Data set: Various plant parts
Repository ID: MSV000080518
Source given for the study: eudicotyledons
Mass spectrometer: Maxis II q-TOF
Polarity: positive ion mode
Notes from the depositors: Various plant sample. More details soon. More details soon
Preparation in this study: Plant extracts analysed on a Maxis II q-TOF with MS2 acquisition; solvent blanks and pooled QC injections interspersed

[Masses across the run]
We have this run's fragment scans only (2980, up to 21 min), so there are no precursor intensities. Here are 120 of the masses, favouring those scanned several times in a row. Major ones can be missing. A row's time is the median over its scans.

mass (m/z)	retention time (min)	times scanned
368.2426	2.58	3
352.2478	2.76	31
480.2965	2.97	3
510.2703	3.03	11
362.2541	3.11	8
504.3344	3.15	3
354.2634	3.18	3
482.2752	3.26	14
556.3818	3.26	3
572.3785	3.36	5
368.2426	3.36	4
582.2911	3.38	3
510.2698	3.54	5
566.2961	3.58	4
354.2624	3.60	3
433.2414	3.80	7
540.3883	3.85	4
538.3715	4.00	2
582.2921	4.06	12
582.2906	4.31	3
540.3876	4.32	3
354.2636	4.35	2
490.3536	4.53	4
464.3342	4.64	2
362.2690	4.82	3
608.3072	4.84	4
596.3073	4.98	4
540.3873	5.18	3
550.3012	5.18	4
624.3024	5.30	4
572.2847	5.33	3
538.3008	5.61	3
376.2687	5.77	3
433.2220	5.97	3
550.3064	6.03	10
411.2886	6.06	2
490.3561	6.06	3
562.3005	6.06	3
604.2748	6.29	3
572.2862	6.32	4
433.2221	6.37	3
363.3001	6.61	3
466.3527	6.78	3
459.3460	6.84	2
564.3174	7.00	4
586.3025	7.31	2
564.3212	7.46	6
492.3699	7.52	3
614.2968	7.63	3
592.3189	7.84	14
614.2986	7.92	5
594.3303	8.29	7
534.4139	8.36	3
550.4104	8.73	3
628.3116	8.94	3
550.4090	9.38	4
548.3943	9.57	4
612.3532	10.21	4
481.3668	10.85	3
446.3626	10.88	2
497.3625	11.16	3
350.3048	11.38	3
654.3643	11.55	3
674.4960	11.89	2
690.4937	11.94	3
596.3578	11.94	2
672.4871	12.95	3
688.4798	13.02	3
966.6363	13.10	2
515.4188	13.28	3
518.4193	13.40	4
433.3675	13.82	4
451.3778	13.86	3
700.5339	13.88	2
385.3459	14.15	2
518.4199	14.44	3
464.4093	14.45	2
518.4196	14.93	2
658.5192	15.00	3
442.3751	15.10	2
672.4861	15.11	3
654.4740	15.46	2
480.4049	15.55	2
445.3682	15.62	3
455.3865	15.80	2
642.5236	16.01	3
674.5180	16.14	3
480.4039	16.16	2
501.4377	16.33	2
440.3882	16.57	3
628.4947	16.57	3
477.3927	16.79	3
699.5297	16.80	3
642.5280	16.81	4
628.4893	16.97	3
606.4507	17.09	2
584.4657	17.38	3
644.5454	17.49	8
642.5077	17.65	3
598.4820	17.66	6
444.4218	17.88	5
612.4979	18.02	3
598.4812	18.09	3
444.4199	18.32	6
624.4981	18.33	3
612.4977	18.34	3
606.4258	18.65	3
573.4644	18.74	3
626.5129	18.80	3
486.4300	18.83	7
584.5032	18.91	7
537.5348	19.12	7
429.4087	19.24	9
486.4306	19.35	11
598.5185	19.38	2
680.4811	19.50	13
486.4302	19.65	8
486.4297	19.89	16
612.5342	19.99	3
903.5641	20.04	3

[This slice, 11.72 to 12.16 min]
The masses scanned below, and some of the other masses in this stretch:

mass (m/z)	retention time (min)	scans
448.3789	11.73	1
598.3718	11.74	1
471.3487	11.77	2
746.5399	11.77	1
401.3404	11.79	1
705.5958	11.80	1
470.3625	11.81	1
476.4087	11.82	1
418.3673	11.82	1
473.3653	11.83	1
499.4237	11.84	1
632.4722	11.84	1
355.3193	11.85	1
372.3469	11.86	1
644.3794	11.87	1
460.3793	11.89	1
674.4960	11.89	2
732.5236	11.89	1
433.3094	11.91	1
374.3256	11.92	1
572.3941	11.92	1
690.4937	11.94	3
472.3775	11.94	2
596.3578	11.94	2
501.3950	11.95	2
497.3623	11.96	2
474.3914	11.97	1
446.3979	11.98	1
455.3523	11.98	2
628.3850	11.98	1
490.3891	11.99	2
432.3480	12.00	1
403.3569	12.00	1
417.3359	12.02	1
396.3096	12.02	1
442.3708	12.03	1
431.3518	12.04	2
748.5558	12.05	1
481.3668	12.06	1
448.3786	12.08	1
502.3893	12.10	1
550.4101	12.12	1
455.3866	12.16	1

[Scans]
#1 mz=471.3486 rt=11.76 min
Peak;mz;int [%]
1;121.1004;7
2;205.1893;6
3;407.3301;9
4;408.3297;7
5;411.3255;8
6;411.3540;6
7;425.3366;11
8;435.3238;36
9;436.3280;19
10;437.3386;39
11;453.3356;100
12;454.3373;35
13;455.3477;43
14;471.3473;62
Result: Likely formula C30H46O4 ([M+H]+, ion C30H47O4+).
Peak assignments: 471.3473 C30H47O4+ (precursor) | 453.3356 C30H45O3+ (H2O lost) | 435.3238 C30H43O2+ (2 H2O lost) | 425.3366 C29H45O2+ (CH2O2 lost) | 411.3255 C28H43O2+ (C2H4O2 lost) | 407.3301 C29H43O+ (CH2O2 + H2O lost)

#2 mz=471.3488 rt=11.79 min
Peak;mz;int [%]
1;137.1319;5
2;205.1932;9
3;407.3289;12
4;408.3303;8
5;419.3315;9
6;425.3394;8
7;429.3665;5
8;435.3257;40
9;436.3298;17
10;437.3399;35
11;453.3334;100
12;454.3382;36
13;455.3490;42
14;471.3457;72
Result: Likely formula C30H46O4 ([M+H]+, ion C30H47O4+).
Peak assignments: 471.3457 C30H47O4+ (precursor) | 453.3334 C30H45O3+ (H2O lost) | 435.3257 C30H43O2+ (2 H2O lost) | 425.3394 C29H45O2+ (CH2O2 lost) | 407.3289 C29H43O+ (CH2O2 + H2O lost) | 205.1932 C15H25+ | 137.1319 C10H17+

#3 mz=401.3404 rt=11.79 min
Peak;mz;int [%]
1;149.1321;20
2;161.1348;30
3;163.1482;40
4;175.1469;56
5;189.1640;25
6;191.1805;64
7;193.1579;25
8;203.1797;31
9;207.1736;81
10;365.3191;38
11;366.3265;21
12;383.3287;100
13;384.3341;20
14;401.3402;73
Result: Ion formula C27H45O2+; adduct and structure open.
Peak assignments: 401.3402 C27H45O2+ (precursor) | 383.3287 C27H43O+ (H2O lost) | 365.3191 C27H41+ (2 H2O lost) | 207.1736 C14H23O+ | 193.1579 C13H21O+ | 175.1469 C13H19+

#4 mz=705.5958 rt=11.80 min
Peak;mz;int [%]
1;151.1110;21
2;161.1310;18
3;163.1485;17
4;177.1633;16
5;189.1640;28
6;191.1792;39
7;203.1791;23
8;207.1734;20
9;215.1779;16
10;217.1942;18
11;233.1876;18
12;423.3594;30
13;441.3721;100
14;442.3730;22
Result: Tentative formulas, best first: C44H82O4P+, score 0.08. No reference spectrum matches.

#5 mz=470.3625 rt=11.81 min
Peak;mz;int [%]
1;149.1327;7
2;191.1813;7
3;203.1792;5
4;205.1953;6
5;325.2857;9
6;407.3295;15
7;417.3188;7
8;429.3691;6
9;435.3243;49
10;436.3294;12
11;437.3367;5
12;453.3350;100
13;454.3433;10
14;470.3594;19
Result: Likely formula C30H44O3 ([M+NH4]+, ion C30H48NO3+).
Peak assignments: 470.3594 C30H48NO3+ (precursor) | 453.3350 C30H45O3+ (NH3 lost) | 435.3243 C30H43O2+ (H2O + NH3 lost) | 417.3188 C30H41O+ (2 H2O + NH3 lost) | 407.3295 C29H43O+ (CH5NO2 lost) | 325.2857 C24H37+ | 205.1953 C15H25+

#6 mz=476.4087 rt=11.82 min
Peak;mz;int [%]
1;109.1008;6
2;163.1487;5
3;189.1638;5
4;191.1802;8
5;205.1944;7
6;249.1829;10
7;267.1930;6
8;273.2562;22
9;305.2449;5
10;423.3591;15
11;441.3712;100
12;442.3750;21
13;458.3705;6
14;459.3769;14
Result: Likely formula C30H50O3 ([M+NH4]+, ion C30H54NO3+).
Peak assignments: 459.3769 C30H51O3+ (NH3 lost) | 441.3712 C30H49O2+ (H2O + NH3 lost) | 423.3591 C30H47O+ (2 H2O + NH3 lost) | 305.2449 C20H33O2+ | 273.2562 C20H33+ | 267.1930 C16H27O3+ | 249.1829 C16H25O2+ | 205.1944 C15H25+ | 109.1008 C8H13+

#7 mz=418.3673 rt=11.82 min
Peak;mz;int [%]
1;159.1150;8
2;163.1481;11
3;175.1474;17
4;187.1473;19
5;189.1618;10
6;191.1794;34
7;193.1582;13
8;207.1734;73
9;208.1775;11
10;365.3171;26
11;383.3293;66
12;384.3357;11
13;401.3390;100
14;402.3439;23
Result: Ion formula C27H48NO2+; adduct and structure open.
Peak assignments: 401.3390 C27H45O2+ (NH3 lost) | 383.3293 C27H43O+ (H2O + NH3 lost) | 365.3171 C27H41+ (2 H2O + NH3 lost) | 207.1734 C14H23O+ | 193.1582 C13H21O+ | 187.1473 C14H19+ | 175.1474 C13H19+ | 159.1150 C12H15+

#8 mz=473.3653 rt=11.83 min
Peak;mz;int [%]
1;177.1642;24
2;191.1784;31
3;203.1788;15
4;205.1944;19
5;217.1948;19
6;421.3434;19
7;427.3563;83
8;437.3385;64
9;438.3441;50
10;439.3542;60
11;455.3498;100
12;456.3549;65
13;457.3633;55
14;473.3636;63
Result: Likely formula C30H48O4 ([M+H]+, ion C30H49O4+).
Peak assignments: 473.3636 C30H49O4+ (precursor) | 455.3498 C30H47O3+ (H2O lost) | 437.3385 C30H45O2+ (2 H2O lost) | 427.3563 C29H47O2+ (CH2O2 lost) | 217.1948 C16H25+ | 205.1944 C15H25+ | 177.1642 C13H21+

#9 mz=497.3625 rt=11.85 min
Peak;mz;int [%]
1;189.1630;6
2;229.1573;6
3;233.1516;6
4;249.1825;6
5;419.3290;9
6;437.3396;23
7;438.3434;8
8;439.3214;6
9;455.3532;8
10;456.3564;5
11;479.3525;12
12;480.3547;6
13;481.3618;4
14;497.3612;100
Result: Best ion formula, uncertain: C32H49O4+.
Peak assignments: 497.3612 C32H49O4+ (precursor) | 479.3525 C32H47O3+ (H2O lost) | 455.3532 C30H47O3+ (C2H2O lost) | 439.3214 C29H43O3+ (C3H6O lost) | 437.3396 C30H45O2+ (C2H4O2 lost) | 419.3290 C30H43O+ (C2H6O3 lost) | 249.1825 C16H25O2+ | 233.1516 C15H21O2+ | 229.1573 C16H21O+

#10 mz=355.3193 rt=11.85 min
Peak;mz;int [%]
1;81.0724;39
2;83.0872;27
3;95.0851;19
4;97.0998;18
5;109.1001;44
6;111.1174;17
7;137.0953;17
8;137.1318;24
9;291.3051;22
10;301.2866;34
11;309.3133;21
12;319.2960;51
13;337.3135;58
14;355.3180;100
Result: Ion formula C22H43O3+; adduct and structure open. Another ion of the same compound would help confirm this.
Peak assignments: 355.3180 C22H43O3+ (precursor) | 319.2960 C22H39O+ (2 H2O lost) | 309.3133 C21H41O+ (CH2O2 lost) | 301.2866 C22H37+ (3 H2O lost) | 291.3051 C21H39+ (CH2O2 + H2O lost) | 137.1318 C10H17+ | 137.0953 C9H13O+ | 111.1174 C8H15+ | 109.1001 C8H13+ | 97.0998 C7H13+ | 95.0851 C7H11+ | 83.0872 C6H11+

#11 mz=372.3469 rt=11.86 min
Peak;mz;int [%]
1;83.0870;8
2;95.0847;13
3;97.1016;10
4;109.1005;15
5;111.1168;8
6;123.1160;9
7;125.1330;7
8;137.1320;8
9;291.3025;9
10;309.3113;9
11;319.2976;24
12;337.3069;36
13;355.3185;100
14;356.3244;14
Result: Ion formula C22H46NO3+; adduct and structure open.
Peak assignments: 355.3185 C22H43O3+ (NH3 lost) | 337.3069 C22H41O2+ (H2O + NH3 lost) | 319.2976 C22H39O+ (2 H2O + NH3 lost) | 309.3113 C21H41O+ (CH5NO2 lost) | 291.3025 C21H39+ | 137.1320 C10H17+ | 125.1330 C9H17+ | 111.1168 C8H15+ | 109.1005 C8H13+ | 97.1016 C7H13+ | 95.0847 C7H11+ | 83.0870 C6H11+

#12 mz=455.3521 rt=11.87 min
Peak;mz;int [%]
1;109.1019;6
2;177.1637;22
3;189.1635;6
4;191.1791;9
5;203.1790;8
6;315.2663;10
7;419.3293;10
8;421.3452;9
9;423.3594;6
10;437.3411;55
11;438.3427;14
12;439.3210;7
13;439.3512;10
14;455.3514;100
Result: Likely formula C30H46O3 ([M+H]+, ion C30H47O3+).
Peak assignments: 455.3514 C30H47O3+ (precursor) | 439.3210 C29H43O3+ (CH4 lost) | 437.3411 C30H45O2+ (H2O lost) | 419.3293 C30H43O+ (2 H2O lost) | 315.2663 C22H35O+ | 177.1637 C13H21+ | 109.1019 C8H13+

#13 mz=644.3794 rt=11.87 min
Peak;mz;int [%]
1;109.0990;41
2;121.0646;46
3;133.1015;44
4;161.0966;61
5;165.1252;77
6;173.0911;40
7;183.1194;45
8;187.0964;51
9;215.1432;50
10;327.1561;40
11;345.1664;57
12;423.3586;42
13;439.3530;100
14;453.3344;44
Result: Ion formula C36H54NO9+; adduct and structure open. Likely class: Prenol lipids. A better scan would help confirm this.
Peak assignments: 453.3344 C30H45O3+ | 439.3530 C30H47O2+ | 423.3586 C30H47O+ | 327.1561 C20H23O4+ | 215.1432 C15H19O+ | 187.0964 C9H15O4+ | 165.1252 C11H17O+ | 161.0966 C11H13O+ | 133.1015 C10H13+ | 121.0646 C8H9O+

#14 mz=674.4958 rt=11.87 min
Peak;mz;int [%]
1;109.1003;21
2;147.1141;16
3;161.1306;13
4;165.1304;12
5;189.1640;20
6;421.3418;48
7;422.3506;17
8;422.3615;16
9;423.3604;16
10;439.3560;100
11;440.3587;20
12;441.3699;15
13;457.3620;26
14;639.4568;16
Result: Mass differences fit H2O + NH3 to 639.4568. No confident formula. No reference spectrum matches.

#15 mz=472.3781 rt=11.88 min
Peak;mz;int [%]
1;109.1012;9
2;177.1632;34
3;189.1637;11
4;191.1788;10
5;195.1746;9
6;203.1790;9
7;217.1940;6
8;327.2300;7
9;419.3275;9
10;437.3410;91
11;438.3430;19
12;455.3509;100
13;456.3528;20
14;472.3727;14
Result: Likely formula C30H46O3 ([M+NH4]+, ion C30H50NO3+).
Peak assignments: 472.3727 C30H50NO3+ (precursor) | 455.3509 C30H47O3+ (NH3 lost) | 437.3410 C30H45O2+ (H2O + NH3 lost) | 419.3275 C30H43O+ (2 H2O + NH3 lost) | 327.2300 C22H31O2+ | 217.1940 C16H25+ | 195.1746 C13H23O+ | 177.1632 C13H21+ | 109.1012 C8H13+

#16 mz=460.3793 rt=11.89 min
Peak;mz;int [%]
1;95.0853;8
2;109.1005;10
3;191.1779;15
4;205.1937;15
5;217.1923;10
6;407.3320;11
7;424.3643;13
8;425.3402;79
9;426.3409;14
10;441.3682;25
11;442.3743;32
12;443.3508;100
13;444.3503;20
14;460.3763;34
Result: Likely formula C29H46O3 ([M+NH4]+, ion C29H50NO3+). A better scan would help confirm this.
Peak assignments: 460.3763 C29H50NO3+ (precursor) | 444.3503 C28H46NO3+ (CH4 lost) | 443.3508 C29H47O3+ (NH3 lost) | 425.3402 C29H45O2+ (H2O + NH3 lost) | 407.3320 C29H43O+ (2 H2O + NH3 lost) | 217.1923 C16H25+ | 205.1937 C15H25+ | 109.1005 C8H13+ | 95.0853 C7H11+

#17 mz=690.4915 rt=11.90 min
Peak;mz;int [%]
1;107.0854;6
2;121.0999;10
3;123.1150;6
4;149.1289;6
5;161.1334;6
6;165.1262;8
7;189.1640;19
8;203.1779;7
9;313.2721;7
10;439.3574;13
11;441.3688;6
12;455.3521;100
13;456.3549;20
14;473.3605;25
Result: Best ion formula, uncertain: C40H68NO8+.
Peak assignments: 473.3605 C30H49O4+ | 455.3521 C30H47O3+ | 441.3688 C30H49O2+ | 439.3574 C30H47O2+ | 313.2721 C19H37O3+ | 165.1262 C11H17O+ | 107.0854 C8H11+

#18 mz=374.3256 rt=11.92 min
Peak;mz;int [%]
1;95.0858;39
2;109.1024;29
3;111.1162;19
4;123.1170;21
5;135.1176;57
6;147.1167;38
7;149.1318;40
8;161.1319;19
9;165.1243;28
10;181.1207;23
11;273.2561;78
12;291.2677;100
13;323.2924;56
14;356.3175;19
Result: Ion formula C21H44NO4+; adduct and structure open.
Peak assignments: 356.3175 C21H42NO3+ (H2O lost) | 291.2677 C20H35O+ | 273.2561 C20H33+ | 181.1207 C11H17O2+ | 147.1167 C11H15+ | 111.1162 C8H15+ | 109.1024 C8H13+ | 95.0858 C7H11+

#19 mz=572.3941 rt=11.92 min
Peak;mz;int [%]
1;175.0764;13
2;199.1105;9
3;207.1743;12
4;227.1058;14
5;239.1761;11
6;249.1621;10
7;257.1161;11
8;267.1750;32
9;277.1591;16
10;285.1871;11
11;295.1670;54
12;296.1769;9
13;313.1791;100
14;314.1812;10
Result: Best ion formula, uncertain: C34H54NO6+.
Peak assignments: 313.1791 C20H25O3+ | 295.1670 C20H23O2+ | 285.1871 C19H25O2+ | 277.1591 C20H21O+ | 267.1750 C19H23O+ | 257.1161 C16H17O3+ | 249.1621 C19H21+ | 239.1761 C18H23+ | 227.1058 C15H15O2+ | 207.1743 C14H23O+ | 199.1105 C14H15O+ | 175.0764 C11H11O2+

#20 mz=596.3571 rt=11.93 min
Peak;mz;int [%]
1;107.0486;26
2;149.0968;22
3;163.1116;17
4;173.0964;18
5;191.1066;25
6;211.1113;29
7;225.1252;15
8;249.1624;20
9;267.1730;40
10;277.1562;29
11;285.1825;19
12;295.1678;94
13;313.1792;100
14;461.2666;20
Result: Best ion formula, uncertain: C35H50NO7+.
Peak assignments: 461.2666 C30H37O4+ | 313.1792 C20H25O3+ | 295.1678 C20H23O2+ | 285.1825 C19H25O2+ | 277.1562 C20H21O+ | 267.1730 C19H23O+ | 249.1624 C19H21+ | 225.1252 C16H17O+ | 211.1113 C15H15O+ | 191.1066 C12H15O2+ | 173.0964 C12H13O+ | 163.1116 C11H15O+ | 149.0968 C10H13O+ | 107.0486 C7H7O+

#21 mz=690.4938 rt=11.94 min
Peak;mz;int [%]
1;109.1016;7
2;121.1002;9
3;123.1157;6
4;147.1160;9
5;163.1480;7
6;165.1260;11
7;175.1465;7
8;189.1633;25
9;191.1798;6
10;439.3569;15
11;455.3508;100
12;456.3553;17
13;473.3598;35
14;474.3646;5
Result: Best ion formula, uncertain: C40H68NO8+.
Peak assignments: 473.3598 C30H49O4+ | 455.3508 C30H47O3+ | 439.3569 C30H47O2+ | 175.1465 C13H19+ | 165.1260 C11H17O+ | 147.1160 C11H15+ | 109.1016 C8H13+

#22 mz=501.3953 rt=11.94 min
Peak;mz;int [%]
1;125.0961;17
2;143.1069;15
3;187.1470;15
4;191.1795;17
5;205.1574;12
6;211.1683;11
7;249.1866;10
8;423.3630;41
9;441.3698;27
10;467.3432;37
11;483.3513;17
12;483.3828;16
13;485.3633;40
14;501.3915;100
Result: Best ion formula, uncertain: C32H53O4+.
Peak assignments: 501.3915 C32H53O4+ (precursor) | 485.3633 C31H49O4+ (CH4 lost) | 483.3828 C32H51O3+ (H2O lost) | 441.3698 C30H49O2+ (C2H4O2 lost) | 423.3630 C30H47O+ (C2H6O3 lost) | 249.1866 C16H25O2+ | 211.1683 C13H23O2+ | 205.1574 C14H21O+ | 187.1470 C14H19+ | 143.1069 C8H15O2+ | 125.0961 C8H13O+

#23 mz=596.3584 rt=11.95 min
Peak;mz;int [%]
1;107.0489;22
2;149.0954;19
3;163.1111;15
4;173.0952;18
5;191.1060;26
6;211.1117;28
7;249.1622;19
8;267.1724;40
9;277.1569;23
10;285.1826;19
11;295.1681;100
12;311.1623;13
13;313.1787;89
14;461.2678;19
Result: Best ion formula, uncertain: C35H50NO7+.
Peak assignments: 461.2678 C30H37O4+ | 313.1787 C20H25O3+ | 311.1623 C20H23O3+ | 295.1681 C20H23O2+ | 285.1826 C19H25O2+ | 277.1569 C20H21O+ | 267.1724 C19H23O+ | 249.1622 C19H21+ | 211.1117 C15H15O+ | 191.1060 C12H15O2+ | 173.0952 C12H13O+ | 163.1111 C11H15O+ | 149.0954 C10H13O+ | 107.0489 C7H7O+

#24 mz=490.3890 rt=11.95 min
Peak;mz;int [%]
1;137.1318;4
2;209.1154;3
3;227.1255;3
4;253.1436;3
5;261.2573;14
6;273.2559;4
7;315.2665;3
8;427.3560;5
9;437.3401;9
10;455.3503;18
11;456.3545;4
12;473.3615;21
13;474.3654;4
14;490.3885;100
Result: Ion formula C30H52NO4+; adduct and structure open.
Peak assignments: 490.3885 C30H52NO4+ (precursor) | 473.3615 C30H49O4+ (NH3 lost) | 455.3503 C30H47O3+ (H2O + NH3 lost) | 437.3401 C30H45O2+ (2 H2O + NH3 lost) | 427.3560 C29H47O2+ (CH5NO2 lost) | 315.2665 C22H35O+ | 273.2559 C20H33+ | 261.2573 C19H33+ | 253.1436 C14H21O4+ | 227.1255 C12H19O4+ | 209.1154 C12H17O3+ | 137.1318 C10H17+

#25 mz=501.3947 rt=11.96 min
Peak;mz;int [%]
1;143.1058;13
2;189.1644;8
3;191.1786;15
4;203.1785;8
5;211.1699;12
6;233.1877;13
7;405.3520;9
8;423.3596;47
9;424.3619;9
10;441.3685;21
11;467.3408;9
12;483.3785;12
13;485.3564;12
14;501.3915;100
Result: Ion formula C32H53O4+; adduct and structure open.
Peak assignments: 501.3915 C32H53O4+ (precursor) | 485.3564 C31H49O4+ (CH4 lost) | 483.3785 C32H51O3+ (H2O lost) | 441.3685 C30H49O2+ (C2H4O2 lost) | 423.3596 C30H47O+ (C2H6O3 lost) | 405.3520 C30H45+ | 233.1877 C16H25O+ | 211.1699 C13H23O2+ | 143.1058 C8H15O2+

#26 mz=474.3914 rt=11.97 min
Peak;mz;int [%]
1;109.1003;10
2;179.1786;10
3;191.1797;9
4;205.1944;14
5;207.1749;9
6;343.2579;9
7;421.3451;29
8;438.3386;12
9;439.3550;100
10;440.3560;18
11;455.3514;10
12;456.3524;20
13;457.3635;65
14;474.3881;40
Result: Likely formula C30H48O3 ([M+NH4]+, ion C30H52NO3+).
Peak assignments: 474.3881 C30H52NO3+ (precursor) | 457.3635 C30H49O3+ (NH3 lost) | 439.3550 C30H47O2+ (H2O + NH3 lost) | 421.3451 C30H45O+ (2 H2O + NH3 lost) | 207.1749 C14H23O+ | 205.1944 C15H25+ | 179.1786 C13H23+ | 109.1003 C8H13+

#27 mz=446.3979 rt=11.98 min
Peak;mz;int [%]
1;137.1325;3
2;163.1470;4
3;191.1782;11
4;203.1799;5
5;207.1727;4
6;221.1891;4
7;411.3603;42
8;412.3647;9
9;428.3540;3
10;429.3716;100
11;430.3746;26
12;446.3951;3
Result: Ion formula C29H52NO2+; adduct and structure open.
Peak assignments: 446.3951 C29H52NO2+ (precursor) | 429.3716 C29H49O2+ (NH3 lost) | 411.3603 C29H47O+ (H2O + NH3 lost) | 221.1891 C15H25O+ | 207.1727 C14H23O+

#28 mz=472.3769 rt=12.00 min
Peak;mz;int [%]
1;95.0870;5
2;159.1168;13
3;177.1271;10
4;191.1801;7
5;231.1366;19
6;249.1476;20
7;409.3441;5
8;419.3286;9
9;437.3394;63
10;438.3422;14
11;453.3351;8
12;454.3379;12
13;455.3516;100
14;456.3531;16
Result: Likely formula C30H46O3 ([M+NH4]+, ion C30H50NO3+).
Peak assignments: 455.3516 C30H47O3+ (NH3 lost) | 437.3394 C30H45O2+ (H2O + NH3 lost) | 419.3286 C30H43O+ (2 H2O + NH3 lost) | 409.3441 C29H45O+ (CH5NO2 lost) | 249.1476 C15H21O3+ | 231.1366 C15H19O2+ | 177.1271 C12H17O+ | 159.1168 C12H15+ | 95.0870 C7H11+

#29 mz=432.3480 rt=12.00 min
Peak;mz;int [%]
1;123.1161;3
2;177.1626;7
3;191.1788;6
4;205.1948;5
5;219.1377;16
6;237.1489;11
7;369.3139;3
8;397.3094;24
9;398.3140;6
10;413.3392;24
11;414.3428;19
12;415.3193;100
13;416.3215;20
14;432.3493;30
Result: Likely formula C27H42O3 ([M+NH4]+, ion C27H46NO3+).
Peak assignments: 432.3493 C27H46NO3+ (precursor) | 415.3193 C27H43O3+ (NH3 lost) | 397.3094 C27H41O2+ (H2O + NH3 lost) | 237.1489 C14H21O3+ | 219.1377 C14H19O2+ | 205.1948 C15H25+ | 177.1626 C13H21+

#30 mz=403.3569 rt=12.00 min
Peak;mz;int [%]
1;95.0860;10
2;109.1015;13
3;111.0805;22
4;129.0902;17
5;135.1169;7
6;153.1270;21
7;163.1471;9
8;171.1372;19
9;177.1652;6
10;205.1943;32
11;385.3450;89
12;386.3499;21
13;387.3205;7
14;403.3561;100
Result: Likely formula C27H46O2 ([M+H]+, ion C27H47O2+).
Peak assignments: 403.3561 C27H47O2+ (precursor) | 387.3205 C26H43O2+ (CH4 lost) | 385.3450 C27H45O+ (H2O lost) | 205.1943 C15H25+ | 177.1652 C13H21+ | 171.1372 C10H19O2+ | 153.1270 C10H17O+ | 129.0902 C7H13O2+ | 111.0805 C7H11O+ | 109.1015 C8H13+ | 95.0860 C7H11+

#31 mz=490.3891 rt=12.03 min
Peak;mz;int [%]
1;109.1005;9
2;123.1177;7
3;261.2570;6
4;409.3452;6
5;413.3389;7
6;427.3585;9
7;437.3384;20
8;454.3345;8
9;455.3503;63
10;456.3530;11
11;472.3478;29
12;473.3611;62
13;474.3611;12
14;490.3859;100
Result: Likely formula C30H48O4 ([M+NH4]+, ion C30H52NO4+).
Peak assignments: 490.3859 C30H52NO4+ (precursor) | 474.3611 C29H48NO4+ (CH4 lost) | 473.3611 C30H49O4+ (NH3 lost) | 455.3503 C30H47O3+ (H2O + NH3 lost) | 437.3384 C30H45O2+ (2 H2O + NH3 lost) | 427.3585 C29H47O2+ (CH5NO2 lost) | 413.3389 C28H45O2+ (C2H7NO2 lost) | 409.3452 C29H45O+ | 261.2570 C19H33+ | 109.1005 C8H13+

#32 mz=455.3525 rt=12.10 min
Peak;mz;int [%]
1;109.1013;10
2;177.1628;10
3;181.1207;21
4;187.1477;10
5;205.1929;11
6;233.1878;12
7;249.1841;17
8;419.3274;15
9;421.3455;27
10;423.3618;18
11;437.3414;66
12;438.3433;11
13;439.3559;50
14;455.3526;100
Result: Likely formula C30H46O3 ([M+H]+, ion C30H47O3+).
Peak assignments: 455.3526 C30H47O3+ (precursor) | 437.3414 C30H45O2+ (H2O lost) | 419.3274 C30H43O+ (2 H2O lost) | 249.1841 C16H25O2+ | 233.1878 C16H25O+ | 205.1929 C15H25+ | 187.1477 C14H19+ | 181.1207 C11H17O2+ | 177.1628 C13H21+ | 109.1013 C8H13+

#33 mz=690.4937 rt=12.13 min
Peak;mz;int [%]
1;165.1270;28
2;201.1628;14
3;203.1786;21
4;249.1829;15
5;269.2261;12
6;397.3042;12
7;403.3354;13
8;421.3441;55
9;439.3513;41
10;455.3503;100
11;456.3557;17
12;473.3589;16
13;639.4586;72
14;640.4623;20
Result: Best ion formula, uncertain: C40H68NO8+. A better scan would help confirm this.
Peak assignments: 473.3589 C30H49O4+ | 455.3503 C30H47O3+ | 439.3513 C30H47O2+ | 421.3441 C30H45O+ | 269.2261 C20H29+ | 249.1829 C16H25O2+ | 201.1628 C15H21+ | 165.1270 C11H17O+

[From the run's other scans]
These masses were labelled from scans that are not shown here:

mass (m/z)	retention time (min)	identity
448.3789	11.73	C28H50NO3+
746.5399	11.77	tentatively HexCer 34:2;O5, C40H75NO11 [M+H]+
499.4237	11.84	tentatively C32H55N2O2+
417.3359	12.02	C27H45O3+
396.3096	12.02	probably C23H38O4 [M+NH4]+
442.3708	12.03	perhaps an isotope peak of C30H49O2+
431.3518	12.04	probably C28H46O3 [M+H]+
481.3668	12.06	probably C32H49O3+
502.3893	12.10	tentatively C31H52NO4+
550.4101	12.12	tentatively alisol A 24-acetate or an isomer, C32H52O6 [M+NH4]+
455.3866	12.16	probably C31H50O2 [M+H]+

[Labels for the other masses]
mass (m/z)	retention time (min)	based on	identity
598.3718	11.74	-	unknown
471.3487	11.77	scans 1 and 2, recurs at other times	probably C30H46O4 [M+H]+ (perhaps background, or a peak's tail)
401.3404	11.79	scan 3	C27H45O2+
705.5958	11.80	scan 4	unknown
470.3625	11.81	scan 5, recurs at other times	probably C30H44O3 [M+NH4]+ (perhaps background, or a peak's tail)
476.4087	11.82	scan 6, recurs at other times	probably C30H50O3 [M+NH4]+ (perhaps background, or a peak's tail)
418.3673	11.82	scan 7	C27H48NO2+
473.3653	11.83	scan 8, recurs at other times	probably C30H48O4 [M+H]+ (perhaps background, or a peak's tail)
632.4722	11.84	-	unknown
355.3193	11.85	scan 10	probably C22H43O3+
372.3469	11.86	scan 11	C22H46NO3+
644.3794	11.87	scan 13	probably C36H54NO9+
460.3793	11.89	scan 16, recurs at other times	probably C29H46O3 [M+NH4]+ (perhaps background, or a peak's tail)
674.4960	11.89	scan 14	unknown
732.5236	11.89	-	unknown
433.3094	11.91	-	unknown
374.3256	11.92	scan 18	C21H44NO4+
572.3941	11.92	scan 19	tentatively C34H54NO6+
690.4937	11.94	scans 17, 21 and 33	tentatively C40H68NO8+
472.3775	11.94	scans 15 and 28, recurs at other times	probably C30H46O3 [M+NH4]+ (perhaps background, or a peak's tail)
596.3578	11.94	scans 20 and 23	tentatively C35H50NO7+
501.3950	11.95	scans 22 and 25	tentatively C32H53O4+
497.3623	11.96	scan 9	tentatively C32H49O4+
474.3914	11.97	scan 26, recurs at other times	probably C30H48O3 [M+NH4]+ (perhaps background, or a peak's tail)
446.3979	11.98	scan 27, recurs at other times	C29H52NO2+ (perhaps background, or a peak's tail)
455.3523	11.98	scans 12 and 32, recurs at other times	probably C30H46O3 [M+H]+ (perhaps background, or a peak's tail)
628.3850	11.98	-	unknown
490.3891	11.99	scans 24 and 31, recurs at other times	probably C30H48O4 [M+NH4]+ (perhaps background, or a peak's tail)
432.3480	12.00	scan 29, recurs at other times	probably C27H42O3 [M+NH4]+ (perhaps background, or a peak's tail)
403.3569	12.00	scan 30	probably C27H46O2 [M+H]+
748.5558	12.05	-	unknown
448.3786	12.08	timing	probably [M+NH4]+ of the molecule that gives 431.3518 (C28H46O3)

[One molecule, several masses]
- At 12.04 min, 2 masses probably come from one molecule, C28H46O3: 431.3518 [M+H]+ and 448.3786 [M+NH4]+.